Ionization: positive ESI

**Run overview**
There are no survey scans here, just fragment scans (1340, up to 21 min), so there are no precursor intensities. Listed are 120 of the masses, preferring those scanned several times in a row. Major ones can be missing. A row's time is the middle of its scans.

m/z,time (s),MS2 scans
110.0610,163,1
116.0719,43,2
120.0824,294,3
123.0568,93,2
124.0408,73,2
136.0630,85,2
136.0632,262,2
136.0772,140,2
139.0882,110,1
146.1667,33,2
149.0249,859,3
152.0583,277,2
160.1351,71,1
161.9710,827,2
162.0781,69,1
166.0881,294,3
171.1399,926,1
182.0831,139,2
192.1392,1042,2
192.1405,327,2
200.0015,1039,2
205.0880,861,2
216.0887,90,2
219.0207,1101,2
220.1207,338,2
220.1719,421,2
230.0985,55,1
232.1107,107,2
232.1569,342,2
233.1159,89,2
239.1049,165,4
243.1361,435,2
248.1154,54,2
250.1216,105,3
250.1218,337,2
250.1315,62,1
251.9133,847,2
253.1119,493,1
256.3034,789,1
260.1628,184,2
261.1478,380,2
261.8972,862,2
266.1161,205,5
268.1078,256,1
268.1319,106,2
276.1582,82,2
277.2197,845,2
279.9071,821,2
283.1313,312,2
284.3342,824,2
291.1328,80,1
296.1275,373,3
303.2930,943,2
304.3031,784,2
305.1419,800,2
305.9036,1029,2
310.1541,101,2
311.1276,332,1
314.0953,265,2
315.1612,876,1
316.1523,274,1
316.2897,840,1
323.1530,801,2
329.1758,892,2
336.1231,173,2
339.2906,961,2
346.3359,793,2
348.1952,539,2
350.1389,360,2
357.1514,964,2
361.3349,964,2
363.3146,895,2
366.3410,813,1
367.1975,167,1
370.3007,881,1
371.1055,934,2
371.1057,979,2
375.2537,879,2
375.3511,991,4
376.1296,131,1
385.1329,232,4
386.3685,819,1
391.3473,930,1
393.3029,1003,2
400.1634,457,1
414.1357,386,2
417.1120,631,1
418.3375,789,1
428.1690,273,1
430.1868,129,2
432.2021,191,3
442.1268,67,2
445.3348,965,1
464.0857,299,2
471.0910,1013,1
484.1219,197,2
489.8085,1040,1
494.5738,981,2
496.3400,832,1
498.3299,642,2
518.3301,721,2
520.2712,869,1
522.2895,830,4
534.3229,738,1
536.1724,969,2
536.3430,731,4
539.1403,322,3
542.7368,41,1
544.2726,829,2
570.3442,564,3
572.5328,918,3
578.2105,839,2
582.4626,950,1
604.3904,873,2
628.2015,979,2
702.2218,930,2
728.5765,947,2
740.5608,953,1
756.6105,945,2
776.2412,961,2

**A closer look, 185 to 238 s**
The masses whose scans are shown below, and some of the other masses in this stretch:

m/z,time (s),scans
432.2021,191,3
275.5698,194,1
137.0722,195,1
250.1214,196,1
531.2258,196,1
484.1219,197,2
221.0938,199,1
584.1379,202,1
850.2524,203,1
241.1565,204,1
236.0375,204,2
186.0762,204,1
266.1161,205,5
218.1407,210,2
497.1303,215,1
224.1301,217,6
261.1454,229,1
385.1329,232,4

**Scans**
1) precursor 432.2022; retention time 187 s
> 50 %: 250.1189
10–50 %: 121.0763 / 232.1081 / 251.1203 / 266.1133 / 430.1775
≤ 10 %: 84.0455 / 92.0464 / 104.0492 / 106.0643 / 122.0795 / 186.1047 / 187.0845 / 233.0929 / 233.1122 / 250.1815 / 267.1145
Candidate ion formulas, none certain: C18H30N3O9+ 0.12.

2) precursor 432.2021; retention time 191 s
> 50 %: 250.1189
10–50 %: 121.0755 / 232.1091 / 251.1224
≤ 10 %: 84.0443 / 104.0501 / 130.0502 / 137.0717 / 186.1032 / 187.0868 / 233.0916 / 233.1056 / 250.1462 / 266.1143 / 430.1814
Candidate ion formulas, none certain: C18H30N3O9+ 0.10.

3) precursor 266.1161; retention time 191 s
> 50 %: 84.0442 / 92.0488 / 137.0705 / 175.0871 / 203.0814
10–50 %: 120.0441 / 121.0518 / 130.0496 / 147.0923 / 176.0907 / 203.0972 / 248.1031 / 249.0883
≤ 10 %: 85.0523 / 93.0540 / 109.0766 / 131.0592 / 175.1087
Assigned ions: 203.0814 C11H11N2O2+, 175.0871 C10H11N2O+, 137.0705 C7H9N2O+, 130.0496 C5H8NO3+, 92.0488 C6H6N+, 84.0442 C4H6NO+. Ion formula probably C12H16N3O4+. Confidence 0.78.

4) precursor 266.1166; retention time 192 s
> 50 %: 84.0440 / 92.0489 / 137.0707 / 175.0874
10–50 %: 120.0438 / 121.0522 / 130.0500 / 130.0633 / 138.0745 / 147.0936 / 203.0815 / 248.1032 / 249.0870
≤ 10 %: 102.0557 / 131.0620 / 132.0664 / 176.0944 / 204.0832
Peaks explained: 175.0874 C10H11N2O+, 137.0707 C7H9N2O+. Ion formula probably C12H16N3O4+. Confidence 0.78.

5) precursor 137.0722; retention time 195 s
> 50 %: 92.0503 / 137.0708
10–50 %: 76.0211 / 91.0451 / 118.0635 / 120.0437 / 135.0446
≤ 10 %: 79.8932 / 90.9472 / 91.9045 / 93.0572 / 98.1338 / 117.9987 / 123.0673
Fragments: 120.0437 C7H6NO+, 92.0503 C6H6N+. The ion is C7H9N2O+. Confidence 1.00.

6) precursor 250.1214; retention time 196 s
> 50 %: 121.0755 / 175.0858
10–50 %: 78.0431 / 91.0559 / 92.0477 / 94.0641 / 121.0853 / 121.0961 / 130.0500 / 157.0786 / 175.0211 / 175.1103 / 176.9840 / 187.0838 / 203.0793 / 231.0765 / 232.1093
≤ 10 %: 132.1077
Fragment formulas: 232.1093 C12H14N3O2+, 175.0858 C10H11N2O+, 130.0500 C5H8NO3+, 121.0755 C7H9N2+. Ion formula probably C12H16N3O3+. Confidence 0.58.

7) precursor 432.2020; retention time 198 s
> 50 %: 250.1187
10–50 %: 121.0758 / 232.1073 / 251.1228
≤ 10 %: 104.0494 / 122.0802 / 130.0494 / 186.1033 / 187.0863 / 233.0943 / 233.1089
Candidate ion formulas, none certain: C18H30N3O9+ 0.09.

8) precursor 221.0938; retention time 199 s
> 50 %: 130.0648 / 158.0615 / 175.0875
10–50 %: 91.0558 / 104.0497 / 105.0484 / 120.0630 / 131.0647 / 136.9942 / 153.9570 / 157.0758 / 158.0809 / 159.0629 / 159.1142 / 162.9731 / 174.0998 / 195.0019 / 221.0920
Assigned ions: 175.0875 C10H11N2O+, 158.0615 C10H8NO+, 157.0758 C10H9N2+, 130.0648 C9H8N+, 104.0497 C7H6N+, 91.0558 C7H7+. C11H13N2O3+; most likely C11H12N2O3 as [M+H]+. No structure assigned.

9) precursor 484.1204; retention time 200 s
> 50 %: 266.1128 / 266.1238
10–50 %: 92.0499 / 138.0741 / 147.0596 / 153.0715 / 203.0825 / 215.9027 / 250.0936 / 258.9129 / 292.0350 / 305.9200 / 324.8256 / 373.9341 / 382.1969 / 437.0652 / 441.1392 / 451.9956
Unassigned.

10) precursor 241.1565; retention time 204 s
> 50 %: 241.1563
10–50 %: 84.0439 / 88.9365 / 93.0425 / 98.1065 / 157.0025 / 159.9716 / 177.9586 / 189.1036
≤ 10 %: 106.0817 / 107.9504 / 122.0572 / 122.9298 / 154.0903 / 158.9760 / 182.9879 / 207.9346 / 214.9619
Ion formula probably C12H21N2O3+. Another ion of the same compound would help confirm this.

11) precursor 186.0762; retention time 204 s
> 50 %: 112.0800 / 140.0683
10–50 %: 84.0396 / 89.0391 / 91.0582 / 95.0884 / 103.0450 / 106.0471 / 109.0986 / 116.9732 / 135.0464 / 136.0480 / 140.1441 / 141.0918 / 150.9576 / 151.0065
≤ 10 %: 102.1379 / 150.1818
Precursor loses CH2O2 to 140.0683.

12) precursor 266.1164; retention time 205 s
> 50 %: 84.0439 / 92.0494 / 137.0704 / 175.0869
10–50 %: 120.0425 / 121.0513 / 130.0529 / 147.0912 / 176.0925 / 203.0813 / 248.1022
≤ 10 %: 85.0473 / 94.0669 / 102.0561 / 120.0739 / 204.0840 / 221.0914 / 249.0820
Fragments: 137.0704 C7H9N2O+, 92.0494 C6H6N+, 84.0439 C4H6NO+. Ion formula probably C12H16N3O4+. Confidence 0.78.

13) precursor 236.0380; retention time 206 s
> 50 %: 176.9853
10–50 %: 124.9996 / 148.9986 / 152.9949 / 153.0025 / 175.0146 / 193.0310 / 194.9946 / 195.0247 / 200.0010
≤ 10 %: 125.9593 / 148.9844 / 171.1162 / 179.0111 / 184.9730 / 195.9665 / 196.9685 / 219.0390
Precursor loses HNCO to 193.0310.

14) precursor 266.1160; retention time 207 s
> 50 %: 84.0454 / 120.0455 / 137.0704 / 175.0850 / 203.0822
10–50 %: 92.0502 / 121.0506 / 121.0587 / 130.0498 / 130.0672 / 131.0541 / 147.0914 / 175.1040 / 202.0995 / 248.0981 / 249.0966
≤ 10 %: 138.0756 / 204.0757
Assigned product ions: 203.0822 C11H11N2O2+, 175.0850 C10H11N2O+, 137.0704 C7H9N2O+, 120.0455 C7H6NO+, 92.0502 C6H6N+, 84.0454 C4H6NO+. Ion formula probably C12H16N3O4+. Confidence 0.60. Class: Carboxylic acids and derivatives.
Ranked candidates for C12H15N3O4 [M+H]+:
Agaritinal, NC(CCC(=O)NNc1ccc(C=O)cc1)C(=O)O (0.11)
NC(=O)c1ccc(NC(=O)CCC(N)C(=O)O)cc1 (in silico) (0.05)
other (0.84)

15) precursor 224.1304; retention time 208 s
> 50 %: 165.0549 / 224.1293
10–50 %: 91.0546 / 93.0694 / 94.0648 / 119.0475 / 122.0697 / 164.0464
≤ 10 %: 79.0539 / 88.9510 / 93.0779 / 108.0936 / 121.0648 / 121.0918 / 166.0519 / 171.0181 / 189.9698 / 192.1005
Assigned product ions: 165.0549 C9H9O3+, 93.0694 C7H9+, 91.0546 C7H7+. The ion is C12H18NO3+. Confidence 0.95.

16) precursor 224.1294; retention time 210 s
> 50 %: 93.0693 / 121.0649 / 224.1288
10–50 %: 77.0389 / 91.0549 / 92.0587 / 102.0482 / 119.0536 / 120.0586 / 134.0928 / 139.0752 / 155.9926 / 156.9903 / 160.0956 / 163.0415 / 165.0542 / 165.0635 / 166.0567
Fragment formulas: 165.0542 C9H9O3+, 139.0752 C8H11O2+, 121.0649 C8H9O+, 93.0693 C7H9+, 91.0549 C7H7+, 77.0389 C6H5+. The ion is C12H18NO3+. Confidence 0.96.

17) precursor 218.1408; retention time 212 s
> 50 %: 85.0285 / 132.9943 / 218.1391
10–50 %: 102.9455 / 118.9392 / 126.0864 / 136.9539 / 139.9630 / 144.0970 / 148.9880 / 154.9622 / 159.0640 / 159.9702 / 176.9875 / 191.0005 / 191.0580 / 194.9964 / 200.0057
Fragments: 159.0640 C7H11O4+, 85.0285 C4H5O2+. Ion formula probably C10H20NO4+. Much of the strong signal is not assigned to this ion.

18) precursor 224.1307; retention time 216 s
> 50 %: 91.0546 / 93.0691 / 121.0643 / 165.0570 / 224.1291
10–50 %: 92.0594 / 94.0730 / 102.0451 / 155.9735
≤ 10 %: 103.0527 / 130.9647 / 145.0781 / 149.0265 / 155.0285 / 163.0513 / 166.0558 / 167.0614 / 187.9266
Ion formula probably C12H18NO3+. This scan alone may not settle the call. Confidence 0.86.

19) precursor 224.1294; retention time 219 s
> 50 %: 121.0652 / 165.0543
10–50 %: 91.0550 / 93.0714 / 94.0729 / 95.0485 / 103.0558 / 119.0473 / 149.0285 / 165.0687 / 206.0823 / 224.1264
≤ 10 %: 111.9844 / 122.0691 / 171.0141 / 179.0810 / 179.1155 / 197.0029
Peaks explained: 165.0543 C9H9O3+, 121.0652 C8H9O+, 103.0558 C8H7+, 95.0485 C6H7O+, 93.0714 C7H9+, 91.0550 C7H7+. Ion formula probably C12H18NO3+. Confidence 0.88.

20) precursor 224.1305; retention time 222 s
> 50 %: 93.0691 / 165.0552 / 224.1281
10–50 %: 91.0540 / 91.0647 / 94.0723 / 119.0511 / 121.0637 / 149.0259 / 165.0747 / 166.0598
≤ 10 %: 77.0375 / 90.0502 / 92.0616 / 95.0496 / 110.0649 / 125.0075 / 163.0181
Fragment formulas: 165.0552 C9H9O3+, 93.0691 C7H9+. The ion is C12H18NO3+. Confidence 0.97.

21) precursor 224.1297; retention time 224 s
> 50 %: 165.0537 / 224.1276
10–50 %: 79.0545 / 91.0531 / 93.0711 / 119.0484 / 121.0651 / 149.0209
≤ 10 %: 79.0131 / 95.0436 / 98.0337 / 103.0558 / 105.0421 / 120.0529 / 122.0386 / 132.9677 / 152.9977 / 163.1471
Assigned product ions: 165.0537 C9H9O3+, 121.0651 C8H9O+, 93.0711 C7H9+, 91.0531 C7H7+. The ion is C12H18NO3+. Confidence 0.98.

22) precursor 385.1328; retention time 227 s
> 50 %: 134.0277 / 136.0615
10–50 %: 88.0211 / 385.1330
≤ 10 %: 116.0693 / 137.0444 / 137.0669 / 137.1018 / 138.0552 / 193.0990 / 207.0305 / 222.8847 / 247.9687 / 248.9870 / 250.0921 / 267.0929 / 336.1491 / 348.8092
Likely S-adenosylhomocysteine, Nc1ncnc2c1ncn2C1OC(CSCCC(N)C(=O)O)C(O)C1O (C14H20N6O5S, [M+H]+). Confidence 0.78. Class: 5'-deoxyribonucleosides.
Ranked candidates for C14H20N6O5S [M+H]+:
S-adenosylhomocysteine, Nc1ncnc2c1ncn2C1OC(CSCCC(N)C(=O)O)C(O)C1O (0.78)
Nc1ncnc2c1ncn2C1OC(C(O)SCCC(N)C(=O)O)CC1O (0.04)
Nc1ncnc2c1N=NC2C1OC(CSCCC(N)C(=O)O)C(O)C1O (0.04)
other (0.14)

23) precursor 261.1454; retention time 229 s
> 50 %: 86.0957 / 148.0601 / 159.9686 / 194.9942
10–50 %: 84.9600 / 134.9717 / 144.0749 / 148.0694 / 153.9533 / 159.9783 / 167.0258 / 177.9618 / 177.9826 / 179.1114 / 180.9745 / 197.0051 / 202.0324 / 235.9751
Small ions: 86.0957 C5H12N+.

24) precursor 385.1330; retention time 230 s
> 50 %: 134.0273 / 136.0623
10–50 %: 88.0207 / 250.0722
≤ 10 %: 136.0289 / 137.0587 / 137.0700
Peaks explained: 137.0700 C7H9N2O+, 134.0273 C4H8NO2S+, 88.0207 C3H6NS+. Likely S-adenosylhomocysteine, Nc1ncnc2c1ncn2C1OC(CSCCC(N)C(=O)O)C(O)C1O (C14H20N6O5S, [M+H]+). Confidence 0.88. Class: 5'-deoxyribonucleosides.
Ranked candidates for C14H20N6O5S [M+H]+:
S-adenosylhomocysteine, Nc1ncnc2c1ncn2C1OC(CSCCC(N)C(=O)O)C(O)C1O (0.88)
other (0.12)

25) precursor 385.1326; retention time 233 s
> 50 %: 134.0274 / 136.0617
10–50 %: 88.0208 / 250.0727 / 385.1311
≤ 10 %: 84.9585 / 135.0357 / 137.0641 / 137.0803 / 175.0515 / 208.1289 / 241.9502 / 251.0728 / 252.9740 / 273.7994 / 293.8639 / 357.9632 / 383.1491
Peaks explained: 134.0274 C4H8NO2S+, 88.0208 C3H6NS+. Formula C14H20N6O5S, ion [M+H]+. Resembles S-adenosylhomocysteine (Nc1ncnc2c1ncn2C1OC(CSCCC(N)C(=O)O)C(O)C1O) but not peak for peak; possibly an isomer.

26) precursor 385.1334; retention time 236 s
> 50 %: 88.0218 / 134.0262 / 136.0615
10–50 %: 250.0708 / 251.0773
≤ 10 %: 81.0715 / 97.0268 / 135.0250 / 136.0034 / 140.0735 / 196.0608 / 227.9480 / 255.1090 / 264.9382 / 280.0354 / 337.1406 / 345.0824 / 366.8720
Fragment formulas: 255.1090 C10H15N4O4+, 251.0773 C10H11N4O4+, 135.0250 C8H7S+, 134.0262 C4H8NO2S+, 88.0218 C3H6NS+, 81.0715 C6H9+. Likely S-adenosylhomocysteine, Nc1ncnc2c1ncn2C1OC(CSCCC(N)C(=O)O)C(O)C1O (C14H20N6O5S, [M+H]+). Confidence 0.77. Class: 5'-deoxyribonucleosides.
Ranked candidates for C14H20N6O5S [M+H]+:
S-adenosylhomocysteine, Nc1ncnc2c1ncn2C1OC(CSCCC(N)C(=O)O)C(O)C1O (0.77)
Nc1ccnc2c1nnn2C1OC(CSCCC(N)C(=O)O)C(O)C1O (0.08)
other (0.15)

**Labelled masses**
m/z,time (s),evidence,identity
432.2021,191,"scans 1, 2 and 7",unknown
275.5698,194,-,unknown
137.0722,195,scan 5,C7H9N2O+
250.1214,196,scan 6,tentatively C12H16N3O3+
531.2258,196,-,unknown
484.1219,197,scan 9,unknown
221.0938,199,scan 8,probably C11H12N2O3 [M+H]+
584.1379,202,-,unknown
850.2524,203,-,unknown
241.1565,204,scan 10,tentatively C12H21N2O3+
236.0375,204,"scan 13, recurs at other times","unknown (perhaps background, or a peak's tail)"
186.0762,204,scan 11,unknown
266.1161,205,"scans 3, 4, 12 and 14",tentatively C12H16N3O4+
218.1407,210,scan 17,tentatively C10H20NO4+ (the spectrum may be mixed)
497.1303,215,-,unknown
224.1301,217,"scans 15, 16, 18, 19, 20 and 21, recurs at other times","C12H18NO3+ (perhaps background, or a peak's tail)"
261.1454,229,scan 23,unknown
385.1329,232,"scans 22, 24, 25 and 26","likely S-adenosylhomocysteine, C14H20N6O5S [M+H]+"